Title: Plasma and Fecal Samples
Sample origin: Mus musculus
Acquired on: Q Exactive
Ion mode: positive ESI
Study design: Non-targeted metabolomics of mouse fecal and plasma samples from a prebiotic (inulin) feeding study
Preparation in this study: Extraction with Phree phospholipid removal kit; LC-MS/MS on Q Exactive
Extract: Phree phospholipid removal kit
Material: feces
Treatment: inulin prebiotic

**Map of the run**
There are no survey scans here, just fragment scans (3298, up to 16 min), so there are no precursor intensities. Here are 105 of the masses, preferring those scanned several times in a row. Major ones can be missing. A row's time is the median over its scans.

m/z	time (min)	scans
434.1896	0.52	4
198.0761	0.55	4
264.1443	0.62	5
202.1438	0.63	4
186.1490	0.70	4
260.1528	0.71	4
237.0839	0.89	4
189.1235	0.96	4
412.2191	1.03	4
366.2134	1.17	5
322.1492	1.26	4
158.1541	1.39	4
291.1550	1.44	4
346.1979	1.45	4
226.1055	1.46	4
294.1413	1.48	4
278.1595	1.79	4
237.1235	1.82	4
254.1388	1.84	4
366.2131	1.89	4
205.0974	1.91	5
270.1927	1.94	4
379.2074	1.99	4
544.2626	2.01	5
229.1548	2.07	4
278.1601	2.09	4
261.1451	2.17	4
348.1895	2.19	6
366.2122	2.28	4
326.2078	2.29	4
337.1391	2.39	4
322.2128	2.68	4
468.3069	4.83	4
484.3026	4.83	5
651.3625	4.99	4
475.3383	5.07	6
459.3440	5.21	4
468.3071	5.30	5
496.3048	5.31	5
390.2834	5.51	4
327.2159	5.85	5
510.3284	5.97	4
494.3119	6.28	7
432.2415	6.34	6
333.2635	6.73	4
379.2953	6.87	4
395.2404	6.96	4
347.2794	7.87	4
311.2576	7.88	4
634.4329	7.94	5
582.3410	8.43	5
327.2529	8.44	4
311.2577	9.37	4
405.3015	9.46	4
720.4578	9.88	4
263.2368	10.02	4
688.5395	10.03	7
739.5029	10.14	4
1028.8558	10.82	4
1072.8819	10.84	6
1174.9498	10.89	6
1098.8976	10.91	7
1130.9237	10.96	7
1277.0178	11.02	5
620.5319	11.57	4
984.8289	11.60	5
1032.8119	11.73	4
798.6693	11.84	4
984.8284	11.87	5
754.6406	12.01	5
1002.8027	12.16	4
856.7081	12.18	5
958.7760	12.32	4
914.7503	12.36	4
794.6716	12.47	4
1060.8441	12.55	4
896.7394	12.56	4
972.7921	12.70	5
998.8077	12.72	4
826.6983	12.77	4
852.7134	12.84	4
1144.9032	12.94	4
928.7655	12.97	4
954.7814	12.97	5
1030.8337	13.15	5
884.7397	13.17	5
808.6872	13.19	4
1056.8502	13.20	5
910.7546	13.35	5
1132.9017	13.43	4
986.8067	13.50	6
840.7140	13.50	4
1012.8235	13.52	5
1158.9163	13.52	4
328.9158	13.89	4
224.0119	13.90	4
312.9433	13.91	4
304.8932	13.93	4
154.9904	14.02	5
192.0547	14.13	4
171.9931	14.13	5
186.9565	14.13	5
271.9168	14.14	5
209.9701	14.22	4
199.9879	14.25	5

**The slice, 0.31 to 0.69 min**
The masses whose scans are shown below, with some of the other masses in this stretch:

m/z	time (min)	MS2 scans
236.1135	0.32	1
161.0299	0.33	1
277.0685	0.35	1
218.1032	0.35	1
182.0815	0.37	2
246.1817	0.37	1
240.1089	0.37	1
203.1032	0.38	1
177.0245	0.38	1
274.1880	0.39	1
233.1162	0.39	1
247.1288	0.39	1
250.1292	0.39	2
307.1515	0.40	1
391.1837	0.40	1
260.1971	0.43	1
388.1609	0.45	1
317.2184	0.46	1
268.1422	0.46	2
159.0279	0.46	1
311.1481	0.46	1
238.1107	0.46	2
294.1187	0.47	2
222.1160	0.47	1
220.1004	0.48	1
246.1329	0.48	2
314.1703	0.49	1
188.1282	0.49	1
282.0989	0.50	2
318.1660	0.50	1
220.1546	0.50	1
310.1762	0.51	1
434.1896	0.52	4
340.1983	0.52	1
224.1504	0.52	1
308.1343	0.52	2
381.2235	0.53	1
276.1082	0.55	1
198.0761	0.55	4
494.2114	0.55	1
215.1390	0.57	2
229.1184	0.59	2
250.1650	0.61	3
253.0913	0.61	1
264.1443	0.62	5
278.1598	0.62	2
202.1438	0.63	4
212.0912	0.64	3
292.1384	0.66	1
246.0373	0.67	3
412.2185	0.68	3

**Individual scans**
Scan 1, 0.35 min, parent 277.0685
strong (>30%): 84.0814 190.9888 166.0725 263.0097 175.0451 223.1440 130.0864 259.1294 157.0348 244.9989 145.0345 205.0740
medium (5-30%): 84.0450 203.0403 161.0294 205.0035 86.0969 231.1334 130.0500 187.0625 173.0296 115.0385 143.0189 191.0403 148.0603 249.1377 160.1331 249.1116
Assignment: Small ions: 166.0725 C6H8N5O+, 130.0864 C6H12NO2+, 130.0500 C5H8NO3+, 115.0385 C5H7O3+, 86.0969 C5H12N+, 84.0814 C5H10N+, 84.0450 C4H6NO+. Often a marker: 86.0969 (leucine or isoleucine immonium), 84.0814 (lysine or pipecolate immonium), 84.0450 (glutamate or glutamine fragment); isomers are possible.

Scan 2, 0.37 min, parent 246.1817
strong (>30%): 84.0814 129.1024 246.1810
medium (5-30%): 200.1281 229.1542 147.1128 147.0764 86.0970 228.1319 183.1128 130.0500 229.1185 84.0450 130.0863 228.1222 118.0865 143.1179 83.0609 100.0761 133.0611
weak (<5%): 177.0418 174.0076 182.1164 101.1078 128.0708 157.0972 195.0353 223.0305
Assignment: Tentatively Lysylvaline, CC(C)C(NC(=O)C(N)CCCCN)C(=O)O or a related isomer (C11H23N3O3, [M+H]+). Likely class: Carboxylic acids and derivatives.
Annotated peaks: m/z 83.0609 C4H7N2+ | m/z 84.0450 C4H6NO+ | m/z 84.0814 C5H10N+ | m/z 86.0970 C5H12N+ | m/z 100.0761 C5H10NO+ | m/z 118.0865 C5H12NO2+ | m/z 129.1024 C6H13N2O+ | m/z 130.0500 C5H8NO3+ | m/z 130.0863 C6H12NO2+ | m/z 133.0611 C4H9N2O3+ | m/z 143.1179 C7H15N2O+ | m/z 147.0764 C5H11N2O3+ | m/z 147.1128 C6H15N2O2+ | m/z 183.1128 C9H15N2O2+ | m/z 200.1281 C10H18NO3+ | m/z 229.1542 C11H21N2O3+ | m/z 246.1810 C11H24N3O3+ (precursor)

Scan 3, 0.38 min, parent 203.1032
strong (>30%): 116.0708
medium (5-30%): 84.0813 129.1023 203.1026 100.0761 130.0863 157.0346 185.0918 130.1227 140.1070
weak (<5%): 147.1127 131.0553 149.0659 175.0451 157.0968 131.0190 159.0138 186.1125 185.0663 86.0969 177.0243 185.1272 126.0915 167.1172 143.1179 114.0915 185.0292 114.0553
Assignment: Likely formula C8H14N2O4 ([M+H]+, ion C8H15N2O4+). Likely class: Carboxylic acids and derivatives.
Annotated peaks: m/z 84.0813 C5H10N+ | m/z 100.0761 C5H10NO+ | m/z 116.0708 C5H10NO2+ | m/z 129.1023 C6H13N2O+ | m/z 130.0863 C6H12NO2+ | m/z 147.1127 C6H15N2O2+ | m/z 185.0918 C8H13N2O3+ | m/z 203.1026 C8H15N2O4+ (precursor)
Chance of each structure for C8H14N2O4 [M+H]+: 0.49 Ser-Pro, NC(CO)C(=O)N1CCCC1C(=O)O | 0.51 not listed

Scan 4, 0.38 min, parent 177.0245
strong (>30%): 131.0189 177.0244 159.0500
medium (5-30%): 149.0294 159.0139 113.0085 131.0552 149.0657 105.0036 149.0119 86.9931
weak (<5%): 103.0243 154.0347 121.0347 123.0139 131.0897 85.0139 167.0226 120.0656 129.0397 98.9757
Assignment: Losses from the precursor: H2O to 159.0139, CO to 149.0294, CH2O2 to 131.0189, CH2O2 + H2O to 113.0085.

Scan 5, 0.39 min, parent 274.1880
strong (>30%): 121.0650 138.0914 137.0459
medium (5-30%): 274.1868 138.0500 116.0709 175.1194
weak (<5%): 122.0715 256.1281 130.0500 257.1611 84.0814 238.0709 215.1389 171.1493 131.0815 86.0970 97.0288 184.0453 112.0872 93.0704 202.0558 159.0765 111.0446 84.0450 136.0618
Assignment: Likely formula C11H23N5O3 ([M+H]+, ion C11H24N5O3+). Likely class: Carboxylic acids and derivatives. This scan alone may not settle the call.
Annotated peaks: m/z 116.0709 C5H10NO2+ | m/z 121.0650 C8H9O+ | m/z 122.0715 C6H8N3+ | m/z 137.0459 C5H5N4O+ | m/z 138.0914 C8H12NO+ | m/z 175.1194 C6H15N4O2+ | m/z 274.1868 C11H24N5O3+ (precursor)

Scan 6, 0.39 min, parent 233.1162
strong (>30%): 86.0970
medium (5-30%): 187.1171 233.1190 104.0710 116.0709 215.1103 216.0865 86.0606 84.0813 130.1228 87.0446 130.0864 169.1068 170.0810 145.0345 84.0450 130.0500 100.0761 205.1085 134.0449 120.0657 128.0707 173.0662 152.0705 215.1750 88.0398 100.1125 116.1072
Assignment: Small ions: 130.1228 C7H16NO+, 116.1072 C6H14NO+, 100.1125 C6H14N+, 100.0761 C5H10NO+, 87.0446 C4H7O2+, 86.0970 C5H12N+, 86.0606 C4H8NO+, 84.0813 C5H10N+, 84.0450 C4H6NO+. Often a marker: 86.0970 (leucine or isoleucine immonium); isomers are possible.

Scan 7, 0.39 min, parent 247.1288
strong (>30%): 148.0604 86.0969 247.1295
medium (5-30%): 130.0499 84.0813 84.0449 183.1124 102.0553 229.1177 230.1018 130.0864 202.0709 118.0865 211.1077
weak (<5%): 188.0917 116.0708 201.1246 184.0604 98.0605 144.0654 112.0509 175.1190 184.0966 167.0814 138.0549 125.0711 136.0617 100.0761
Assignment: Likely formula C10H18N2O5 ([M+H]+, ion C10H19N2O5+). Likely class: Carboxylic acids and derivatives.
Annotated peaks: m/z 84.0449 C4H6NO+ | m/z 84.0813 C5H10N+ | m/z 86.0969 C5H12N+ | m/z 102.0553 C4H8NO2+ | m/z 116.0708 C5H10NO2+ | m/z 118.0865 C5H12NO2+ | m/z 130.0499 C5H8NO3+ | m/z 130.0864 C6H12NO2+ | m/z 148.0604 C5H10NO4+ | m/z 183.1124 C9H15N2O2+ | m/z 188.0917 C8H14NO4+ | m/z 202.0709 C8H12NO5+ | m/z 211.1077 C10H15N2O3+ | m/z 229.1177 C10H17N2O4+ | m/z 230.1018 C10H16NO5+ | m/z 247.1295 C10H19N2O5+ (precursor)

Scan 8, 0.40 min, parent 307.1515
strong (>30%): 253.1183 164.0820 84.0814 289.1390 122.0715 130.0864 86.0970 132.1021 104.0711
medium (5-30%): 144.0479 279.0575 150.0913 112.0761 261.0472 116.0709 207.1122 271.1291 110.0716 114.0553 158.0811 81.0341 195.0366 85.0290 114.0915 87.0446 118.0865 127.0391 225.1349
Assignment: Likely formula C12H22N2O7 ([M+H]+, ion C12H23N2O7+). This scan alone may not settle the call.
Annotated peaks: m/z 81.0341 C5H5O+ | m/z 84.0814 C5H10N+ | m/z 85.0290 C4H5O2+ | m/z 86.0970 C5H12N+ | m/z 87.0446 C4H7O2+ | m/z 104.0711 C4H10NO2+ | m/z 112.0761 C6H10NO+ | m/z 114.0553 C5H8NO2+ | m/z 114.0915 C6H12NO+ | m/z 116.0709 C5H10NO2+ | m/z 118.0865 C5H12NO2+ | m/z 127.0391 C6H7O3+ | m/z 130.0864 C6H12NO2+ | m/z 132.1021 C6H14NO2+ | m/z 150.0913 C9H12NO+ | m/z 158.0811 C7H12NO3+ | m/z 207.1122 C11H15N2O2+ | m/z 253.1183 C12H17N2O4+ | m/z 271.1291 C12H19N2O5+ | m/z 289.1390 C12H21N2O6+

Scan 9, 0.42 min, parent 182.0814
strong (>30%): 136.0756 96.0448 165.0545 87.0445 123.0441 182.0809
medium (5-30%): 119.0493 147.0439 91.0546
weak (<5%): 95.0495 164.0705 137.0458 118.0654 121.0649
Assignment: Ion formula C9H12NO3+; adduct and structure open. Likely class: Carboxylic acids and derivatives.
Annotated peaks: m/z 87.0445 C4H7O2+ | m/z 91.0546 C7H7+ | m/z 96.0448 C5H6NO+ | m/z 119.0493 C8H7O+ | m/z 123.0441 C7H7O2+ | m/z 136.0756 C8H10NO+ | m/z 147.0439 C9H7O2+ | m/z 165.0545 C9H9O3+ | m/z 182.0809 C9H12NO3+ (precursor)

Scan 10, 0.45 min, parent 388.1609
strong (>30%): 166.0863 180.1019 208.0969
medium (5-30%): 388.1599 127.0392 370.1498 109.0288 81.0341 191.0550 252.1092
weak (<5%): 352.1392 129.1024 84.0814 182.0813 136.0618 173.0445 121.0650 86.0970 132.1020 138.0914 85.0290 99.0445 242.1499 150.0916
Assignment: Ion formula C17H26NO9+; adduct and structure open.
Annotated peaks: m/z 81.0341 C5H5O+ | m/z 84.0814 C5H10N+ | m/z 109.0288 C6H5O2+ | m/z 127.0392 C6H7O3+ | m/z 166.0863 C9H12NO2+ | m/z 180.1019 C10H14NO2+ | m/z 191.0550 C7H11O6+ | m/z 208.0969 C11H14NO3+ | m/z 252.1092 C9H18NO7+ | m/z 352.1392 C17H22NO7+ | m/z 370.1498 C17H24NO8+ | m/z 388.1599 C17H26NO9+ (precursor)

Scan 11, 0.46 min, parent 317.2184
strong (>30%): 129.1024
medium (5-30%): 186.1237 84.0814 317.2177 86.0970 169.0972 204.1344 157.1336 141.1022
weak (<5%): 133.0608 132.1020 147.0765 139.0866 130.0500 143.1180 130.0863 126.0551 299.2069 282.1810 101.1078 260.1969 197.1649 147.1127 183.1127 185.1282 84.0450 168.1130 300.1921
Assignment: Likely formula C14H28N4O4 ([M+H]+, ion C14H29N4O4+). Likely class: Polypeptides.
Annotated peaks: m/z 84.0814 C5H10N+ | m/z 86.0970 C5H12N+ | m/z 129.1024 C6H13N2O+ | m/z 133.0608 C4H9N2O3+ | m/z 141.1022 C7H13N2O+ | m/z 157.1336 C8H17N2O+ | m/z 169.0972 C8H13N2O2+ | m/z 186.1237 C8H16N3O2+ | m/z 204.1344 C8H18N3O3+ | m/z 317.2177 C14H29N4O4+ (precursor)
Chance of each structure for C14H28N4O4 [M+H]+: 0.06 Gly-Lys-Leu, CC(C)CC(NC(=O)C(CCCCN)NC(=O)CN)C(=O)O | 0.04 Gly-Lys-Ile, CCC(C)C(NC(=O)C(CCCCN)NC(=O)CN)C(=O)O | 0.90 not listed

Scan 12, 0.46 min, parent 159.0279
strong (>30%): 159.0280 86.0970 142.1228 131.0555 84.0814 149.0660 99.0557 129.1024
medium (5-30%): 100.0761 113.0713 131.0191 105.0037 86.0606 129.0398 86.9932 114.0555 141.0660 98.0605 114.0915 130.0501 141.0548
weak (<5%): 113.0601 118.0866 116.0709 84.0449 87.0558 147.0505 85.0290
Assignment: Not annotated.

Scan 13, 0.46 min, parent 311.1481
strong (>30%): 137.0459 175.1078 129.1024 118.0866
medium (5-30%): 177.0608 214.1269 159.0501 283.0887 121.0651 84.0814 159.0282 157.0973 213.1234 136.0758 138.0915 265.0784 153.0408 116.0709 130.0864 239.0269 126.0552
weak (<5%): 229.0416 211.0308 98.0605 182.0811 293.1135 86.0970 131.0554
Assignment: Small ions: 157.0973 C7H13N2O2+, 138.0915 C8H12NO+, 137.0459 C5H5N4O+, 136.0758 C8H10NO+, 130.0864 C6H12NO2+, 129.1024 C6H13N2O+, 126.0552 C6H8NO2+, 121.0651 C8H9O+, 118.0866 C5H12NO2+, 116.0709 C5H10NO2+, 84.0814 C5H10N+.

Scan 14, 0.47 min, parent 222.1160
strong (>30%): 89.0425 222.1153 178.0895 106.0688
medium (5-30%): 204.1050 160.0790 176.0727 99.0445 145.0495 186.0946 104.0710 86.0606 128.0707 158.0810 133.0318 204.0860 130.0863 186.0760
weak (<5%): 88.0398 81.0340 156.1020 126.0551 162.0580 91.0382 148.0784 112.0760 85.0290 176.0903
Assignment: Likely formula C9H19NO3S ([M+H]+, ion C9H20NO3S+).
Annotated peaks: m/z 81.0340 C5H5O+ | m/z 86.0606 C4H8NO+ | m/z 88.0398 C3H6NO2+ | m/z 89.0425 C4H9S+ | m/z 99.0445 C5H7O2+ | m/z 104.0710 C4H10NO2+ | m/z 106.0688 C4H12NS+ | m/z 128.0707 C6H10NO2+ | m/z 130.0863 C6H12NO2+ | m/z 133.0318 C5H9O2S+ | m/z 158.0810 C7H12NO3+ | m/z 160.0790 C7H14NOS+ | m/z 178.0895 C7H16NO2S+ | m/z 186.0946 C9H16NOS+ | m/z 204.1050 C9H18NO2S+ | m/z 222.1153 C9H20NO3S+ (precursor)

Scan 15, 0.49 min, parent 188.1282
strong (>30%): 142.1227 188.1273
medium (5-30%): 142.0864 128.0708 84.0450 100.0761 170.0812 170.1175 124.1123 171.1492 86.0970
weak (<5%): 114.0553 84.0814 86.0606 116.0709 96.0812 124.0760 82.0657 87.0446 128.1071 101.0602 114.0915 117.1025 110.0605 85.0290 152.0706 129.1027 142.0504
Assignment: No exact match. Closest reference: a known compound, CCC=CC(=O)NC(C(=O)O)C(C)C ([M+H]+ 200.1281), shifted by -12.0000 (-C). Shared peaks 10, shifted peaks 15. Formula C9H17NO3, [M+H]+. The formula is firmer than the structure.
Annotated peaks: m/z 82.0657 C5H8N+ | m/z 84.0450 C4H6NO+ | m/z 84.0814 C5H10N+ | m/z 86.0606 C4H8NO+ | m/z 86.0970 C5H12N+ | m/z 96.0812 C6H10N+ | m/z 100.0761 C5H10NO+ | m/z 101.0602 C5H9O2+ | m/z 110.0605 C6H8NO+ | m/z 114.0915 C6H12NO+ | m/z 116.0709 C5H10NO2+ | m/z 124.0760 C7H10NO+ | m/z 128.0708 C6H10NO2+ | m/z 128.1071 C7H14NO+ | m/z 142.0864 C7H12NO2+ | m/z 142.1227 C8H16NO+ | m/z 170.1175 C9H16NO2+ | m/z 188.1273 C9H18NO3+ (precursor)

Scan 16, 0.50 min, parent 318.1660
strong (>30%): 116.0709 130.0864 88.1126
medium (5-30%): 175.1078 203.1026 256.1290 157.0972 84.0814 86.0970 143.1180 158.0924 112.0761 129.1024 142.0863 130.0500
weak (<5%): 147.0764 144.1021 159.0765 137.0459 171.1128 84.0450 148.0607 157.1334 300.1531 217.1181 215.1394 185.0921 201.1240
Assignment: Tentatively Thr-Thr-Pro, CC(O)C(N)C(=O)NC(C(=O)N1CCCC1C(=O)O)C(C)O or a related isomer (C13H23N3O6, [M+H]+). Likely class: Carboxylic acids and derivatives.
Annotated peaks: m/z 84.0814 C5H10N+ | m/z 86.0970 C5H12N+ | m/z 88.1126 C5H14N+ | m/z 112.0761 C6H10NO+ | m/z 116.0709 C5H10NO2+ | m/z 129.1024 C6H13N2O+ | m/z 130.0500 C5H8NO3+ | m/z 130.0864 C6H12NO2+ | m/z 142.0863 C7H12NO2+ | m/z 143.1180 C7H15N2O+ | m/z 144.1021 C7H14NO2+ | m/z 147.0764 C5H11N2O3+ | m/z 157.0972 C7H13N2O2+ | m/z 158.0924 C6H12N3O2+ | m/z 159.0765 C6H11N2O3+ | m/z 175.1078 C7H15N2O3+ | m/z 203.1026 C8H15N2O4+ | m/z 256.1290 C11H18N3O4+
Chance of each structure for C13H23N3O6 [M+H]+: 0.21 Thr-Thr-Pro, CC(O)C(N)C(=O)NC(C(=O)N1CCCC1C(=O)O)C(C)O | 0.79 not listed

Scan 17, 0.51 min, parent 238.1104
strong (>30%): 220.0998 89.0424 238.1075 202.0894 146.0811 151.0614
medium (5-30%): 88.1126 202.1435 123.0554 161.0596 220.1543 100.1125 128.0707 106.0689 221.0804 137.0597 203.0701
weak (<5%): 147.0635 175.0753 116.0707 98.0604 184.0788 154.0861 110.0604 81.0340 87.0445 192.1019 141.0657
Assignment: Formula candidates: C9H20NO4S+, score 0.69. Top candidate: [M+H]+ of C9H19NO4S. Assuming C9H20NO4S+: fragment formulas: 220.0998 C9H18NO3S+, 202.0894 C9H16NO2S+, 146.0811 C6H12NO3+, 137.0597 C8H9O2+, 128.0707 C6H10NO2+, 106.0689 C4H12NS+, 100.1125 C6H14N+, 89.0424 C4H9S+, 88.1126 C5H14N+. Losses from the precursor: H2O to 220.0998, 2 H2O to 202.0894.

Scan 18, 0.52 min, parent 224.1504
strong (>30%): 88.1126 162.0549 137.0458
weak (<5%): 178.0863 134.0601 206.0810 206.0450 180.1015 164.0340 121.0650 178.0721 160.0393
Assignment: Small ions: 137.0458 C5H5N4O+, 88.1126 C5H14N+.

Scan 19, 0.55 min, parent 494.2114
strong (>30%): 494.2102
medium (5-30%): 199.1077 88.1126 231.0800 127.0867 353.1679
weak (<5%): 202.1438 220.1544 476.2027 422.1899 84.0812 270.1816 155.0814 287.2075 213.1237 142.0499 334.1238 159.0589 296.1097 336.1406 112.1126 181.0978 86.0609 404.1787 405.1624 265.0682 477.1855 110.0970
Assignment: Formula candidates: C27H32N3O4S+, score 0.42. Losses from the precursor: H2O to 476.2027. Small ions: 142.0499 C6H8NO3+, 127.0867 C6H11N2O+, 112.1126 C7H14N+, 110.0970 C7H12N+, 88.1126 C5H14N+, 86.0609 C4H8NO+, 84.0812 C5H10N+.

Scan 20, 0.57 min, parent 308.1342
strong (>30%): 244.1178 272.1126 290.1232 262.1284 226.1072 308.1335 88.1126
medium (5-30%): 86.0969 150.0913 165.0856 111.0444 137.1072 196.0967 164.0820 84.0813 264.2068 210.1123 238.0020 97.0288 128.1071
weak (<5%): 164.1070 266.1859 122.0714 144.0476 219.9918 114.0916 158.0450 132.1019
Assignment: Likely formula C12H21NO8 ([M+H]+, ion C12H22NO8+). Likely class: Carboxylic acids and derivatives.
Annotated peaks: m/z 84.0813 C5H10N+ | m/z 86.0969 C5H12N+ | m/z 88.1126 C5H14N+ | m/z 97.0288 C5H5O2+ | m/z 111.0444 C6H7O2+ | m/z 128.1071 C7H14NO+ | m/z 150.0913 C9H12NO+ | m/z 164.1070 C10H14NO+ | m/z 196.0967 C10H14NO3+ | m/z 210.1123 C11H16NO3+ | m/z 226.1072 C11H16NO4+ | m/z 244.1178 C11H18NO5+ | m/z 262.1284 C11H20NO6+ | m/z 272.1126 C12H18NO6+ | m/z 290.1232 C12H20NO7+ | m/z 308.1335 C12H22NO8+ (precursor)
Chance of each structure for C12H21NO8 [M+H]+: 0.10 CC(C)CC(NC(=O)C1OC(O)C(O)C(O)C1O)C(=O)O (in silico) | 0.90 not listed

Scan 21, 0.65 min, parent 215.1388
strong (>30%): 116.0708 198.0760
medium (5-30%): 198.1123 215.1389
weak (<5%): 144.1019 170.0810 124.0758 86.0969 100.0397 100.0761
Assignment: Likely formula C10H18N2O3 ([M+H]+, ion C10H19N2O3+). Likely class: Carboxylic acids and derivatives.
Annotated peaks: m/z 116.0708 C5H10NO2+ | m/z 198.1123 C10H16NO3+ | m/z 215.1389 C10H19N2O3+ (precursor)

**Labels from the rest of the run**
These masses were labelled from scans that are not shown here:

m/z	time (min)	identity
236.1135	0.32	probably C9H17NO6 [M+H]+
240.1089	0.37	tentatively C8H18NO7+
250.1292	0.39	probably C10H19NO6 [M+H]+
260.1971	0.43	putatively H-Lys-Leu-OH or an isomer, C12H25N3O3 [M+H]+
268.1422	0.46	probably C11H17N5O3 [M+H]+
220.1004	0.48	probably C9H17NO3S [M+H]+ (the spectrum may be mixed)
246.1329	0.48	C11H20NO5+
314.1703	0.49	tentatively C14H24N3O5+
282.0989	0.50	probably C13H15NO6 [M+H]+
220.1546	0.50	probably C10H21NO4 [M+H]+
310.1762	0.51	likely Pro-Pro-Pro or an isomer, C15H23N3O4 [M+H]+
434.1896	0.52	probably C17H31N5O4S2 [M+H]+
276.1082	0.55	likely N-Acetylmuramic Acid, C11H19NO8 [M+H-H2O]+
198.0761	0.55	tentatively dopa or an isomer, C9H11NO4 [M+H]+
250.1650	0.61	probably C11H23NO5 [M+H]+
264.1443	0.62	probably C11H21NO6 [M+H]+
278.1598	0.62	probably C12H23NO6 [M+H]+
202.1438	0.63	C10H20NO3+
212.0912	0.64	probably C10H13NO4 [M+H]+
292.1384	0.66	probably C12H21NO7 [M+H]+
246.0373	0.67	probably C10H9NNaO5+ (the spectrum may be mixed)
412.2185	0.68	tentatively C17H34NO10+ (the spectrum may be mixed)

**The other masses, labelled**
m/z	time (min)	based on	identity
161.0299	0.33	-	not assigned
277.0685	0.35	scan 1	not assigned
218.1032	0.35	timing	probably [M+H-H2O]+ of the molecule that gives 236.1135 (C9H17NO6)
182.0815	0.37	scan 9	C9H12NO3+
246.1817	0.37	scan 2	tentatively Lysylvaline or an isomer, C11H23N3O3 [M+H]+
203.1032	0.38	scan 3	probably C8H14N2O4 [M+H]+
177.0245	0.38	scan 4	not assigned
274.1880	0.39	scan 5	probably C11H23N5O3 [M+H]+
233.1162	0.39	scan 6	not assigned
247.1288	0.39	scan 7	probably C10H18N2O5 [M+H]+
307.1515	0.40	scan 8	probably C12H22N2O7 [M+H]+
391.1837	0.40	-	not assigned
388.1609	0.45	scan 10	C17H26NO9+
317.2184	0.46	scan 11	probably C14H28N4O4 [M+H]+
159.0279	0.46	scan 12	not assigned
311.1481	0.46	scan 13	not assigned
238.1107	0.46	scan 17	not assigned
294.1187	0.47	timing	probably [M+H]+ of the molecule that gives 276.1082 (likely N-Acetylmuramic Acid)
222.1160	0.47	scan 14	probably C9H19NO3S [M+H]+
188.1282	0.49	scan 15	probably C9H17NO3 [M+H]+
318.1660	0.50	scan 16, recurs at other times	tentatively Thr-Thr-Pro or an isomer, C13H23N3O6 [M+H]+ (perhaps background, or a peak's tail)
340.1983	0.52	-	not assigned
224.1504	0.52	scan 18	not assigned
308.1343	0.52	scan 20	probably C12H21NO8 [M+H]+
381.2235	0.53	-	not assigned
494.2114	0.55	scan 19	not assigned
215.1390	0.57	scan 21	probably C10H18N2O3 [M+H]+
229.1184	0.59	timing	probably [M+NH4]+ of the molecule that gives 212.0912 (C10H13NO4)
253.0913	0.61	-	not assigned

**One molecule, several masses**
- At 0.32 min, 2 masses probably come from one molecule, C9H17NO6: 236.1135 [M+H]+ and 218.1032 [M+H-H2O]+.
- At 0.55 min, 2 masses probably come from one molecule, likely N-Acetylmuramic Acid (C11H19NO8): 276.1082 [M+H-H2O]+ and 294.1187 [M+H]+.
- At 0.64 min, 2 masses probably come from one molecule, C10H13NO4: 212.0912 [M+H]+ and 229.1184 [M+NH4]+.